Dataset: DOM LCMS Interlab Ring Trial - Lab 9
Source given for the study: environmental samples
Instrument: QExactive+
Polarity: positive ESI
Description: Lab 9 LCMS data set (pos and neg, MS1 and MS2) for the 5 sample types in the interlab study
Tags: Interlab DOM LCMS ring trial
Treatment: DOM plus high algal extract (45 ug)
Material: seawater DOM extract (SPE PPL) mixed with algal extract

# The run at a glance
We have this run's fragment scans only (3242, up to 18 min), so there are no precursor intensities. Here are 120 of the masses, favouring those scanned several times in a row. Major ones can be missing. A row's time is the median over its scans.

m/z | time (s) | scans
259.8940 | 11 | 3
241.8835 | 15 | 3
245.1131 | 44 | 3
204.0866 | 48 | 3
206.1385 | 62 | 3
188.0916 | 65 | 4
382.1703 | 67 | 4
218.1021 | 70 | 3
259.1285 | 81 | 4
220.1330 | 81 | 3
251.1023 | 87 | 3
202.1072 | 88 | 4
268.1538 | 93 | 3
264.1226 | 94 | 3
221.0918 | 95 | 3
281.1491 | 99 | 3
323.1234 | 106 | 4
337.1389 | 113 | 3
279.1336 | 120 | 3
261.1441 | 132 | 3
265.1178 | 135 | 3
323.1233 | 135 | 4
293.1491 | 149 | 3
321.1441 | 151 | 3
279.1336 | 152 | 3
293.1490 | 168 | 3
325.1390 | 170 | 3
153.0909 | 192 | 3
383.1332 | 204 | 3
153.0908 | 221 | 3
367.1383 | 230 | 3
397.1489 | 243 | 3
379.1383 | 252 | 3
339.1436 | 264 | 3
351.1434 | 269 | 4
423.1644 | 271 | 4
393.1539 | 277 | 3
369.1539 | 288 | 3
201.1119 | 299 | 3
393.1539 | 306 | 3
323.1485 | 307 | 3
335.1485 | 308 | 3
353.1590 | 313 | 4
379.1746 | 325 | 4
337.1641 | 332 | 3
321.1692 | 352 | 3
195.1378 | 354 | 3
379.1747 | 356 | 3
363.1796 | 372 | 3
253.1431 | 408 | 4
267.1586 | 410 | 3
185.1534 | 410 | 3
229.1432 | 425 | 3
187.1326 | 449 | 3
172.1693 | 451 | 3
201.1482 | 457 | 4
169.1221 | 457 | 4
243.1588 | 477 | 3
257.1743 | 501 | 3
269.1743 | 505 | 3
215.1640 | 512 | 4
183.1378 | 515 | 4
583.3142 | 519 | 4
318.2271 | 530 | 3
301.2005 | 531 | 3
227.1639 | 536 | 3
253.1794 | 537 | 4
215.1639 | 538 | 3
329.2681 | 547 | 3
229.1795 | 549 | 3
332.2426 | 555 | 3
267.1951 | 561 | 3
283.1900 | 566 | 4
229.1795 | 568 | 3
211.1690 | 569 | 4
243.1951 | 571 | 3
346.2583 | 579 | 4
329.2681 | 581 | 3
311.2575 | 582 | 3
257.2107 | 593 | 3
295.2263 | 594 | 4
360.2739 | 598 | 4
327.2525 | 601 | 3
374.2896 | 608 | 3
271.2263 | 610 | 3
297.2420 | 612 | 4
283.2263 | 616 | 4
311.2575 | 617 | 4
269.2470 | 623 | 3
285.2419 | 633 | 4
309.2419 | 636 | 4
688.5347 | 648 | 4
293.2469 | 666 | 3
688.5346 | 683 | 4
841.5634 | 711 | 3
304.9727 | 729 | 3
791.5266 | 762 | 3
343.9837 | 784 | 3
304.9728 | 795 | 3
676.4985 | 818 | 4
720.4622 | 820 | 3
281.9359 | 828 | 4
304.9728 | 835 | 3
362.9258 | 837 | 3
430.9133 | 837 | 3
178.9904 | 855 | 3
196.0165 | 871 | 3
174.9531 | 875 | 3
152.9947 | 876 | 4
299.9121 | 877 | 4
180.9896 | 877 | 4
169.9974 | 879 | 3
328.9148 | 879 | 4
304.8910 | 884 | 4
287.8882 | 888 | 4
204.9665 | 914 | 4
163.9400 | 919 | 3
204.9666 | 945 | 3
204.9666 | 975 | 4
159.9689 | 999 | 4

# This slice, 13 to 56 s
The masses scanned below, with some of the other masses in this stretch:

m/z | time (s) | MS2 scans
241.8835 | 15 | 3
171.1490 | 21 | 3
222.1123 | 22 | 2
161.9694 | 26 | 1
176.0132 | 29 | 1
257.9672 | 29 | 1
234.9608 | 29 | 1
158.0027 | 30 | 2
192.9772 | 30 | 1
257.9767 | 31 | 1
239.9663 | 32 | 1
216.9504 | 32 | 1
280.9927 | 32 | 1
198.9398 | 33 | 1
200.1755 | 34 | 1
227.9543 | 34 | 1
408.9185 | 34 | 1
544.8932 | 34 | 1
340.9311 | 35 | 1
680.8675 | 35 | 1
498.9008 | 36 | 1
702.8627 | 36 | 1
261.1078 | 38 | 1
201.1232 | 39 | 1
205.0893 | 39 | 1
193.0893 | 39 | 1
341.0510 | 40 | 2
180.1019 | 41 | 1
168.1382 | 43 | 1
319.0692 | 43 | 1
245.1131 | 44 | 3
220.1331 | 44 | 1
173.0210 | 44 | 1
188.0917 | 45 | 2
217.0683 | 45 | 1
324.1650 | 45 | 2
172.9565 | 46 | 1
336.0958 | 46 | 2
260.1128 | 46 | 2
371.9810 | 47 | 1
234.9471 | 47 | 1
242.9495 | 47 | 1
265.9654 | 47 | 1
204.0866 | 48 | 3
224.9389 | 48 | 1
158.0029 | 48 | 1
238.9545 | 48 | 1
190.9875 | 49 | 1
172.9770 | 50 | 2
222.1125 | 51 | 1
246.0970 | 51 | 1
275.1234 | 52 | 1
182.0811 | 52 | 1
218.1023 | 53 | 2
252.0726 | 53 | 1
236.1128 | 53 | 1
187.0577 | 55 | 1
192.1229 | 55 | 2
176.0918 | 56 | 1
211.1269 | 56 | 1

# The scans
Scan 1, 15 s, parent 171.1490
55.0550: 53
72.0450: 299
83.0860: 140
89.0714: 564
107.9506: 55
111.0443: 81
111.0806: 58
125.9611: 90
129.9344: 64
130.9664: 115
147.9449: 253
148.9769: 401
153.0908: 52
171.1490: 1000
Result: C9H19N2O+; most likely C9H18N2O as [M+H]+. No structure assigned.
Candidates for C9H18N2O [M+H]+, with the chance of each: 3-Cyclohexyl-1,1-dimethylurea, CN(C)C(=O)NC1CCCCC1: 0.26; none of these: 0.74
Fragment ions: 55.0550 C4H7+; 72.0450 C3H6NO+ (loss of C6H13N); 83.0860 C6H11+ (loss of C3H8N2O); 89.0714 C3H9N2O+ (loss of C6H10); 111.0806 C7H11O+ (loss of C2H8N2); 171.1490 precursor

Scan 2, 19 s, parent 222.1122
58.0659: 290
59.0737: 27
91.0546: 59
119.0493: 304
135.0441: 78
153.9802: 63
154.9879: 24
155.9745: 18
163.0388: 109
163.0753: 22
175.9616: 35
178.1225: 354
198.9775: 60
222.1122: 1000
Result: Composition C12H16NO3+; not identified further.
Candidates for C12H16NO3 [M]+, with the chance of each: C[N+](C)(C)CC(=O)c1ccc(C(=O)O)cc1 (in silico): 0.09; C[N+](C)(C)C(C(=O)O)C(=O)c1ccccc1 (in silico): 0.07; none of these: 0.84
Fragment ions: 58.0659 C3H8N+; 91.0546 C7H7+; 119.0493 C8H7O+; 135.0441 C8H7O2+ (loss of C4H9NO); 163.0388 C9H7O3+ (loss of C3H9N); 163.0753 C10H11O2+ (loss of C2H5NO); 178.1225 C11H16NO+ (loss of CO2); 222.1122 precursor

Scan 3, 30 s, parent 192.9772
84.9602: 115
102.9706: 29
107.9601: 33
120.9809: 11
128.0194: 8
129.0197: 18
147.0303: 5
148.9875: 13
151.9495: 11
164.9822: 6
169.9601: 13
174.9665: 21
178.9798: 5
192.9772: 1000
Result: Probably not a sample metabolite as such: calcium adduct ion, CaC3H4N3O3Na+.

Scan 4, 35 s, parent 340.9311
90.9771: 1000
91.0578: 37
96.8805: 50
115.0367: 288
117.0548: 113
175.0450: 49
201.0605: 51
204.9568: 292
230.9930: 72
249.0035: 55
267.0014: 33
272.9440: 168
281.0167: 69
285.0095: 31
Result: Reads as inorganic or metal-containing ion.

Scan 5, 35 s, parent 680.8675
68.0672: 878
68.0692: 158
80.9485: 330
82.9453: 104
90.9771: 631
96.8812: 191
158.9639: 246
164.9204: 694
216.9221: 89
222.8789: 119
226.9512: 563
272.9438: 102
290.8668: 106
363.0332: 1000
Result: Reads as inorganic or metal-containing ion.

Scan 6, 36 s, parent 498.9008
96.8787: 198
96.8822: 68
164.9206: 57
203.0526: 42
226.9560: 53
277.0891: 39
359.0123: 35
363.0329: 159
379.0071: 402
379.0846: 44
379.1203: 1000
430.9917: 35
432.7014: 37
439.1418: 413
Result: Reads as salt cluster ion. This scan alone may not settle the call.

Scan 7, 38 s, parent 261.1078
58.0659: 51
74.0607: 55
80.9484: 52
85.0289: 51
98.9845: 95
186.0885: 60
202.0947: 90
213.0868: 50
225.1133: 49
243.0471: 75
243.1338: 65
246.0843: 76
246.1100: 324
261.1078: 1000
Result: Best ion formula, uncertain: C10H17N2O6+. The call may need more than this one scan.
Fragment ions: 58.0659 C3H8N+; 74.0607 C3H8NO+; 85.0289 C4H5O2+; 213.0868 C9H13N2O4+ (loss of CH4O2); 246.0843 C9H14N2O6+•; 261.1078 precursor

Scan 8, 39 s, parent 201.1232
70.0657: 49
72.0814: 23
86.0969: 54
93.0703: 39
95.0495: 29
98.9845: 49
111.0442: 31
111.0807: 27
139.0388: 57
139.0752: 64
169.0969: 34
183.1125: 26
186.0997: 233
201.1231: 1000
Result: Composition C9H17N2O3+; not identified further.
Fragment ions: 70.0657 C4H8N+; 72.0814 C4H10N+; 86.0969 C5H12N+; 93.0703 C7H9+; 95.0495 C6H7O+; 111.0442 C6H7O2+ (loss of C3H10N2O); 111.0807 C7H11O+ (loss of C2H6N2O2); 139.0752 C8H11O2+ (loss of CH6N2O); 169.0969 C8H13N2O2+ (loss of CH4O); 183.1125 C9H15N2O2+ (loss of H2O); 201.1231 precursor

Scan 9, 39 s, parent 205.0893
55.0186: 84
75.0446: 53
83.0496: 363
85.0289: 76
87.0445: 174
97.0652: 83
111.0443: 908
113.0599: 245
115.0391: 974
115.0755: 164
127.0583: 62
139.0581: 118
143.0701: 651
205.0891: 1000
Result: Best ion formula, uncertain: C9H17O3S+.
Candidates for C9H17O3S [M]+, with the chance of each: COC(=O)CCC(=O)CC[S+](C)C (in silico): 0.14; none of these: 0.86
Fragment ions: 55.0186 C3H3O+; 75.0446 C3H7O2+; 83.0496 C5H7O+; 85.0289 C4H5O2+; 87.0445 C4H7O2+; 97.0652 C6H9O+; 111.0443 C6H7O2+; 113.0599 C6H9O2+ (loss of C3H8OS); 115.0391 C5H7O3+ (loss of C4H10S); 115.0755 C6H11O2+ (loss of C3H6OS); 127.0583 C7H11S+ (loss of C2H6O3); 139.0581 C8H11S+; 143.0701 C7H11O3+ (loss of C2H6S); 205.0891 precursor

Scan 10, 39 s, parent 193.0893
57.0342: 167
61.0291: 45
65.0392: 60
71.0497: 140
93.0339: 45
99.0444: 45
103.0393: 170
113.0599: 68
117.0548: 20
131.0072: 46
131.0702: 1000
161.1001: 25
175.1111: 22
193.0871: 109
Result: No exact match. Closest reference: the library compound, C[S+](C)CCC(O)CC(=O)[O-] ([M+H]+ 179.0736), shifted by +14.0157 (+CH2). Likely C8H16O3S, observed as [M+H]+. The scaffold is a hypothesis.
Fragment ions: 57.0342 C3H5O+; 61.0291 C2H5O2+; 71.0497 C4H7O+; 99.0444 C5H7O2+; 103.0393 C4H7O3+ (loss of C4H10S); 113.0599 C6H9O2+; 117.0548 C5H9O3+ (loss of C3H8S); 131.0702 C6H11O3+ (loss of C2H6S)

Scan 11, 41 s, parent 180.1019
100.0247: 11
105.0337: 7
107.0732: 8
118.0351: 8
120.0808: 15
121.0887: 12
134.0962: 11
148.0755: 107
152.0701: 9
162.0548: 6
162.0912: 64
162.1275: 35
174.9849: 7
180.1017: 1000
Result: C10H14NO2+; most likely C10H13NO2 as [M+H]+. No structure assigned.
Fragment ions: 105.0337 C7H5O+ (loss of C3H9NO); 120.0808 C8H10N+ (loss of C2H4O2); 121.0887 C8H11N+•; 134.0962 C9H12N+ (loss of CH2O2); 148.0755 C9H10NO+ (loss of CH4O); 152.0701 C8H10NO2+ (loss of C2H4); 162.0912 C10H12NO+ (loss of H2O); 180.1017 precursor

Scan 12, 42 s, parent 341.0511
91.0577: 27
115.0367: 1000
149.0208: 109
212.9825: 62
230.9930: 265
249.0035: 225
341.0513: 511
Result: [M+Na]+ of C9H18O10S; probably O=S(=O)(O)CC1OC(OCC(O)CO)C(O)C(O)C1O or a near isomer.
Fragment ions: 115.0367 C3H8NaO3+; 249.0035 C6H10NaO7S+ (loss of C3H8O3); 341.0513 precursor

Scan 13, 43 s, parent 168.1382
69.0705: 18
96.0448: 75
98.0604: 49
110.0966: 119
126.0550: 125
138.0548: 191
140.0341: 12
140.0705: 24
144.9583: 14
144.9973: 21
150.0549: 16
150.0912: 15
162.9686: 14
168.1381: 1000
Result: Best ion formula, uncertain: C10H18NO+.

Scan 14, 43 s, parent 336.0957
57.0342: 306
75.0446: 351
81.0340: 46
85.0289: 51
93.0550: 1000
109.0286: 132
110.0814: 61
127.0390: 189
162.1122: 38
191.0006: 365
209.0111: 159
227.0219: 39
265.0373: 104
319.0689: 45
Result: Tentatively O=S(=O)(O)CC1OC(OCC(O)CO)C(O)C(O)C1O or a related isomer (C9H18O10S, [M+NH4]+).
Fragment ions: 57.0342 C3H5O+; 75.0446 C3H7O2+; 81.0340 C5H5O+; 85.0289 C4H5O2+; 93.0550 C3H9O3+; 109.0286 C6H5O2+; 127.0390 C6H7O3+; 191.0006 C6H7O5S+; 209.0111 C6H9O6S+; 265.0373 C9H13O7S+

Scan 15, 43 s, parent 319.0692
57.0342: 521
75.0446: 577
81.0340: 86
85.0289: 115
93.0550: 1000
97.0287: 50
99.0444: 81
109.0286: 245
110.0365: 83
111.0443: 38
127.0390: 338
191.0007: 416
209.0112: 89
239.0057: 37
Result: Elutes with scan 12, and the two masses fit one molecule, C9H18O10S, as [M+Na]+ there and [M+H]+ here. The ion is then C9H19O10S+.
Candidates for C9H18O10S [M+H]+, with the chance of each: O=S(=O)(O)CC1OC(OCC(O)CO)C(O)C(O)C1O: 0.48; O=S(=O)(O)CC1OC(OC(CO)CO)C(O)C(O)C1O: 0.12; none of these: 0.40
Fragment ions: 57.0342 C3H5O+; 75.0446 C3H7O2+; 81.0340 C5H5O+; 85.0289 C4H5O2+; 93.0550 C3H9O3+; 97.0287 C5H5O2+; 99.0444 C5H7O2+; 109.0286 C6H5O2+; 127.0390 C6H7O3+; 191.0007 C6H7O5S+; 209.0112 C6H9O6S+

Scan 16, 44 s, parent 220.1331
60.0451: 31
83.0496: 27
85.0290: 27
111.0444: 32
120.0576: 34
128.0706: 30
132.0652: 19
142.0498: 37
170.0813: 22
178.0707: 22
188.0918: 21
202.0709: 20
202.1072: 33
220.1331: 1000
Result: Best ion formula, uncertain: C13H18NO2+. The call may need more than this one scan.
Fragment ions: 60.0451 C2H6NO+; 83.0496 C5H7O+; 85.0290 C4H5O2+; 111.0444 C6H7O2+; 120.0576 C8H8O+•; 128.0706 C6H10NO2+ (loss of C7H8); 220.1331 precursor

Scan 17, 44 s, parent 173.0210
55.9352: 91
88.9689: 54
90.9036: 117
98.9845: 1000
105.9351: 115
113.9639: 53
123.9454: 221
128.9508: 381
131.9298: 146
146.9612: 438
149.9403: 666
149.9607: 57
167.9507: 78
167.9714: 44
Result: C3H10O6P+; most likely C3H9O6P as [M+H]+. No structure assigned. Much of the strong signal is not assigned to this ion.

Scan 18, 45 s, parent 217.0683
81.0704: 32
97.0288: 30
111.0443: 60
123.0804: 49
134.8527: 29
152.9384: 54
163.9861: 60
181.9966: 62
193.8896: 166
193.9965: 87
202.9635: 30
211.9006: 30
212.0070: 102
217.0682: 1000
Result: Not annotated.

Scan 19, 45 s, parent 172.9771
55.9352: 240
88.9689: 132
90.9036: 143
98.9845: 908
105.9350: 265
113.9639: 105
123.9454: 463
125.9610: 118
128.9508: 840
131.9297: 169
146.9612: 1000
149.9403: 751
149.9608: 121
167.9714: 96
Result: Reads as inorganic or metal-containing ion.

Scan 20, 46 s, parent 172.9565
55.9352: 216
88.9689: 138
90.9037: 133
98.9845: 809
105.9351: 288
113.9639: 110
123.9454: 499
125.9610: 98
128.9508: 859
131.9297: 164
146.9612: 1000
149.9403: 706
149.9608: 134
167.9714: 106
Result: Reads as inorganic or metal-containing ion.

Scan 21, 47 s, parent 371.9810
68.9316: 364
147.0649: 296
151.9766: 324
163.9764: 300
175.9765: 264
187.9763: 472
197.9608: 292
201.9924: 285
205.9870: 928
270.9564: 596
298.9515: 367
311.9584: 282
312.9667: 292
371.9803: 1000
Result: Reads as inorganic or metal-containing ion.

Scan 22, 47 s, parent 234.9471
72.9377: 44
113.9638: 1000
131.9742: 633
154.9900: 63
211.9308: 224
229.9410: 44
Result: Reads as inorganic or metal-containing ion.

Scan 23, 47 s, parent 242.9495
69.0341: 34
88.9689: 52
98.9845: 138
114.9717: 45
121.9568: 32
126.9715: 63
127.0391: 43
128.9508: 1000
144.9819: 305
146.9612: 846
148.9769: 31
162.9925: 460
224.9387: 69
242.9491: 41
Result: Reads as inorganic or metal-containing ion.

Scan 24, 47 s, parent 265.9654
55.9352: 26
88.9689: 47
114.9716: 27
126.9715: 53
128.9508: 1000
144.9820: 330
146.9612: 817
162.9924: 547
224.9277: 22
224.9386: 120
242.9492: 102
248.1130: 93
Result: Reads as inorganic or metal-containing ion.

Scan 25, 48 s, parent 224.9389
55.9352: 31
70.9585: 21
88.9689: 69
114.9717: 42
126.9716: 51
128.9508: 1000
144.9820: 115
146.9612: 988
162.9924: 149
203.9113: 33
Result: Reads as inorganic or metal-containing ion.

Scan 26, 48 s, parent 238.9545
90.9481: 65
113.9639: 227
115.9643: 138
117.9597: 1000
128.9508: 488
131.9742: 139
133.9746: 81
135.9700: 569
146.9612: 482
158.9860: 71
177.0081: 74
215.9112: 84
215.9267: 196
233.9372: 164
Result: Reads as inorganic or metal-containing ion.

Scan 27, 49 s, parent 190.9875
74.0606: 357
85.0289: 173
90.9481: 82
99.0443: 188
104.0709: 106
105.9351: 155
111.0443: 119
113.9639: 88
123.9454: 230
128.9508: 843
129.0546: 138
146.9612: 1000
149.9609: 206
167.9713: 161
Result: Reads as inorganic or metal-containing ion. This scan alone may not settle the call.

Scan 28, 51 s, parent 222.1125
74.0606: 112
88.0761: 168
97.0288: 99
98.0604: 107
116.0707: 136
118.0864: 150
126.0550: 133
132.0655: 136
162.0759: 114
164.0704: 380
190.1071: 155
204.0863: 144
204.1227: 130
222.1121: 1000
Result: Composition C12H16NO3+; not identified further.
Candidates for C12H17NO4 [M+H-H2O]+, with the chance of each: CC(CO)NC(Cc1ccc(O)cc1)C(=O)O: 0.29; none of these: 0.71
Fragment ions: 74.0606 C3H8NO+; 88.0761 C4H10NO+; 97.0288 C5H5O2+; 98.0604 C5H8NO+; 116.0707 C5H10NO2+; 118.0864 C5H12NO2+; 126.0550 C6H8NO2+ (loss of C6H8O); 132.0655 C5H10NO3+ (loss of C7H6); 164.0704 C9H10NO2+ (loss of C3H6O); 222.1121 precursor

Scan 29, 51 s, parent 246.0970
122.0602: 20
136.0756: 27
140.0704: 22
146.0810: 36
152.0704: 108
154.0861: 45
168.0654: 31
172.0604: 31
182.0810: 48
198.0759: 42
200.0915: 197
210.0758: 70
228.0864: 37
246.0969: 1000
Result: [M+H]+ of C10H15NO6; best candidate, uncertain: Mycosporine glycine, COC1=C(NCC(=O)O)CC(O)(CO)CC1=O.
Candidates for C10H15NO6 [M+H]+, with the chance of each: Mycosporine glycine, COC1=C(NCC(=O)O)CC(O)(CO)CC1=O: 0.53; none of these: 0.47
Fragment ions: 122.0602 C7H8NO+; 136.0756 C8H10NO+; 140.0704 C7H10NO2+; 146.0810 C6H12NO3+; 152.0704 C8H10NO2+ (loss of C2H6O4); 154.0861 C8H12NO2+ (loss of C2H4O4); 168.0654 C8H10NO3+ (loss of C2H6O3); 172.0604 C7H10NO4+ (loss of C3H6O2); 182.0810 C9H12NO3+ (loss of CH2O2 + H2O); 198.0759 C9H12NO4+ (loss of CH4O2); 200.0915 C9H14NO4+ (loss of CH2O2); 210.0758 C10H12NO4+ (loss of 2 H2O); 228.0864 C10H14NO5+ (loss of H2O); 246.0969 precursor

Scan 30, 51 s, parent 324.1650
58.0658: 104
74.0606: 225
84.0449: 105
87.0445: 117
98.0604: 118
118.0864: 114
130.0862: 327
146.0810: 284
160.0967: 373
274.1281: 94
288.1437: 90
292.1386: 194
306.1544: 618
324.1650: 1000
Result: C13H26NO8+; most likely C13H25NO8 as [M+H]+. No structure assigned.
Fragment ions: 58.0658 C3H8N+; 74.0606 C3H8NO+; 84.0449 C4H6NO+; 87.0445 C4H7O2+; 98.0604 C5H8NO+; 118.0864 C5H12NO2+; 130.0862 C6H12NO2+; 146.0810 C6H12NO3+; 160.0967 C7H14NO3+; 274.1281 C12H20NO6+; 324.1650 precursor

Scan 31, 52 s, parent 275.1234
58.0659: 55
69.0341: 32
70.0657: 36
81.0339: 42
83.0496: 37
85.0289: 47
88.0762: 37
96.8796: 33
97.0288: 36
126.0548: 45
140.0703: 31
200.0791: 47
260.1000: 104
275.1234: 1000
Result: Composition C11H19N2O6+; not identified further.
Fragment ions: 58.0659 C3H8N+; 69.0341 C4H5O+; 70.0657 C4H8N+; 81.0339 C5H5O+; 83.0496 C5H7O+; 85.0289 C4H5O2+; 88.0762 C4H10NO+; 97.0288 C5H5O2+; 126.0548 C6H8NO2+; 140.0703 C7H10NO2+; 200.0791 C8H12N2O4+•; 260.1000 C10H16N2O6+•; 275.1234 precursor

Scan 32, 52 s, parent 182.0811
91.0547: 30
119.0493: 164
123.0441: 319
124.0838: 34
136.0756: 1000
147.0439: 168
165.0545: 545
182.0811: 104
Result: [M+H]+ of Tyrosine (C9H11NO3); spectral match. NC(Cc1ccc(O)cc1)C(=O)O Regioisomers cannot be ruled out by MS2.
Fragment ions: 91.0547 C7H7+ (loss of C2H5NO3); 119.0493 C8H7O+ (loss of CH5NO2); 123.0441 C7H7O2+ (loss of C2H5NO); 136.0756 C8H10NO+ (loss of CH2O2); 147.0439 C9H7O2+ (loss of H2O + NH3); 165.0545 C9H9O3+ (loss of NH3); 182.0811 precursor

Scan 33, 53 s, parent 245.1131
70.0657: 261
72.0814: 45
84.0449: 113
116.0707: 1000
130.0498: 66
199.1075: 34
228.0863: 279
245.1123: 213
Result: Composition C10H17N2O5+; not identified further. Class: Carboxylic acids and derivatives.
Fragment ions: 70.0657 C4H8N+; 72.0814 C4H10N+; 84.0449 C4H6NO+; 116.0707 C5H10NO2+; 130.0498 C5H8NO3+; 228.0863 C10H14NO5+ (loss of NH3); 245.1123 precursor

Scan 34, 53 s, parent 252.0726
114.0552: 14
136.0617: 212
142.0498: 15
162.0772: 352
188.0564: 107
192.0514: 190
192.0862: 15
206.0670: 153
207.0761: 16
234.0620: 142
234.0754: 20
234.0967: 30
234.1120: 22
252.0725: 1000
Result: [M+H]+ of C9H9N5O4; best candidate, uncertain: 2-(9H-purin-6-ylamino)butanedioic acid, O=C(O)CC(Nc1ncnc2[nH]cnc12)C(=O)O.
Candidates for C9H9N5O4 [M+H]+, with the chance of each: 2-(9H-purin-6-ylamino)butanedioic acid, O=C(O)CC(Nc1ncnc2[nH]cnc12)C(=O)O: 0.69; none of these: 0.31
Fragment ions: 114.0552 C5H8NO2+; 142.0498 C6H8NO3+; 162.0772 C7H8N5+ (loss of C2H2O4); 188.0564 C8H6N5O+ (loss of CH2O2 + H2O); 192.0514 C7H6N5O2+ (loss of C2H4O2); 206.0670 C8H8N5O2+ (loss of CH2O2); 234.0620 C9H8N5O3+ (loss of H2O); 252.0725 precursor

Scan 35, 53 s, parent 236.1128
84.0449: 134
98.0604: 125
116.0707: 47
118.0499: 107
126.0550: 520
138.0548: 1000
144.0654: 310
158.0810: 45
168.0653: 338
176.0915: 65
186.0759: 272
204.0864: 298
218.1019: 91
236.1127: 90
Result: [M+H]+ of C9H17NO6; probably Methyl 2-acetamido-2-deoxy-glucopyranoside, COC1OC(CO)C(O)C(O)C1NC(C)=O or a near isomer.
Fragment ions: 84.0449 C4H6NO+; 98.0604 C5H8NO+; 116.0707 C5H10NO2+; 118.0499 C4H8NO3+; 126.0550 C6H8NO2+; 138.0548 C7H8NO2+; 144.0654 C6H10NO3+ (loss of C3H8O3); 158.0810 C7H12NO3+ (loss of C2H6O3); 168.0653 C8H10NO3+; 176.0915 C7H14NO4+ (loss of C2H4O2); 186.0759 C8H12NO4+; 204.0864 C8H14NO5+ (loss of CH4O); 218.1019 C9H16NO5+ (loss of H2O); 236.1127 precursor

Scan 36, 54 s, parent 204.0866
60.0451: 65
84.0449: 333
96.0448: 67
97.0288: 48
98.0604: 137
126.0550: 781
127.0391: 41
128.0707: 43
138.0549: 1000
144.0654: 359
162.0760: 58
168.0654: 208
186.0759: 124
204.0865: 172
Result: Composition C8H14NO5+; not identified further. Possibly formed in the source.
Fragment ions: 60.0451 C2H6NO+; 84.0449 C4H6NO+; 96.0448 C5H6NO+; 97.0288 C5H5O2+; 98.0604 C5H8NO+; 126.0550 C6H8NO2+ (loss of C2H6O3); 127.0391 C6H7O3+ (loss of C2H7NO2); 128.0707 C6H10NO2+ (loss of C2H4O3); 138.0549 C7H8NO2+; 144.0654 C6H10NO3+ (loss of C2H4O2); 162.0760 C6H12NO4+ (loss of C2H2O); 168.0654 C8H10NO3+ (loss of 2 H2O); 186.0759 C8H12NO4+ (loss of H2O); 204.0865 precursor

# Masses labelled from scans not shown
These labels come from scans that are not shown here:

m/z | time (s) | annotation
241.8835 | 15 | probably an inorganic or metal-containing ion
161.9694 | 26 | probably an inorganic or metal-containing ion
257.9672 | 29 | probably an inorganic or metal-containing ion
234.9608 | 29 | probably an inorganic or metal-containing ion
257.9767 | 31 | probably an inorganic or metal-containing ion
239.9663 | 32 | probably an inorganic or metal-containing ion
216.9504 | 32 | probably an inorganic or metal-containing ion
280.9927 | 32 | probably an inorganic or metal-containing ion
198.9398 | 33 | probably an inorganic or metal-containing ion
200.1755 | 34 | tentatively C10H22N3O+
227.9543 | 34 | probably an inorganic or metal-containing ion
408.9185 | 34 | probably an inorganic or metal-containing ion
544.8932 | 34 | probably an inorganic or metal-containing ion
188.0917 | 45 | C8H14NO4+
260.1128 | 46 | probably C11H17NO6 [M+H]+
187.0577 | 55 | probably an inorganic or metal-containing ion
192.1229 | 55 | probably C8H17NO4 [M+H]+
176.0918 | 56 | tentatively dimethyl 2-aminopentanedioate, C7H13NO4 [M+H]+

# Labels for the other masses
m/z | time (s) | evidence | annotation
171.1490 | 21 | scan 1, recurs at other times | probably C9H18N2O [M+H]+ (perhaps background, or a peak's tail)
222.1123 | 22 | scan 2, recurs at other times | C12H16NO3+ (perhaps background, or a peak's tail)
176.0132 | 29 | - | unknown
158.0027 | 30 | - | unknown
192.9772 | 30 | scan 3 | probably a calcium adduct ion
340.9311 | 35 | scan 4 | probably an inorganic or metal-containing ion
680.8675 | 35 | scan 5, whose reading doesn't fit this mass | unknown
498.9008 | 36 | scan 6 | probably a salt cluster ion
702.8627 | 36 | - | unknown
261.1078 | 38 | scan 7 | tentatively C10H17N2O6+
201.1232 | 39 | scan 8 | C9H17N2O3+
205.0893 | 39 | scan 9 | tentatively C9H17O3S+
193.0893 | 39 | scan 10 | probably C8H16O3S [M+H]+
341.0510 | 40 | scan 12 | likely O=S(=O)(O)CC1OC(OCC(O)CO)C(O)C(O)C1O or an isomer, C9H18O10S [M+Na]+
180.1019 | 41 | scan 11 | probably C10H13NO2 [M+H]+
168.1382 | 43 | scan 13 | tentatively C10H18NO+
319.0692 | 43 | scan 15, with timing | probably [M+H]+ of the molecule that gives 341.0510 (likely O=S(=O)(O)CC1OC(OCC(O)CO)C(O)C(O)C1O or an isomer)
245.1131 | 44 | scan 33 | C10H17N2O5+
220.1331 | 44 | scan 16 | tentatively C13H18NO2+
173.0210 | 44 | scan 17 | probably C3H9O6P [M+H]+ (the spectrum may be mixed)
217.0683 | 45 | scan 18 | unknown
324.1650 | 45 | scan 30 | probably C13H25NO8 [M+H]+
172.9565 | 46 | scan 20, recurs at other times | probably an inorganic or metal-containing ion (perhaps background, or a peak's tail)
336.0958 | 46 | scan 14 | tentatively O=S(=O)(O)CC1OC(OCC(O)CO)C(O)C(O)C1O or an isomer, C9H18O10S [M+NH4]+
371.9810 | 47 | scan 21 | probably an inorganic or metal-containing ion
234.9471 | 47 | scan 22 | probably an inorganic or metal-containing ion
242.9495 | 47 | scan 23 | probably an inorganic or metal-containing ion
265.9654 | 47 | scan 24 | probably an inorganic or metal-containing ion
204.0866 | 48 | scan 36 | C8H14NO5+
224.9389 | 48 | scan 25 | probably an inorganic or metal-containing ion
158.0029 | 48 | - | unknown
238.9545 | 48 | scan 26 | probably an inorganic or metal-containing ion
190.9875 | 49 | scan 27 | probably an inorganic or metal-containing ion
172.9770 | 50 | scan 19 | probably an inorganic or metal-containing ion
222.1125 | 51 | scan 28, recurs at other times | C12H16NO3+ (perhaps background, or a peak's tail)
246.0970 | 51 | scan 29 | tentatively Mycosporine glycine, C10H15NO6 [M+H]+
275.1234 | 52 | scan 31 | C11H19N2O6+
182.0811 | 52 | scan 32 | putatively Tyrosine, C9H11NO3 [M+H]+
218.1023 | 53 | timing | probably [M+H-H2O]+ of the molecule that gives 236.1128 (likely Methyl 2-acetamido-2-deoxy-glucopyranoside or an isomer)
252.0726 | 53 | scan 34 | tentatively 2-(9H-purin-6-ylamino)butanedioic acid, C9H9N5O4 [M+H]+
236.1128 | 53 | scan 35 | likely Methyl 2-acetamido-2-deoxy-glucopyranoside or an isomer, C9H17NO6 [M+H]+
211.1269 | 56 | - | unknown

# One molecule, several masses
- At 40 s, 2 masses probably come from one molecule, likely O=S(=O)(O)CC1OC(OCC(O)CO)C(O)C(O)C1O or an isomer (C9H18O10S): 341.0510 [M+Na]+ and 319.0692 [M+H]+.
- At 53 s, 2 masses probably come from one molecule, likely Methyl 2-acetamido-2-deoxy-glucopyranoside or an isomer (C9H17NO6): 236.1128 [M+H]+ and 218.1023 [M+H-H2O]+.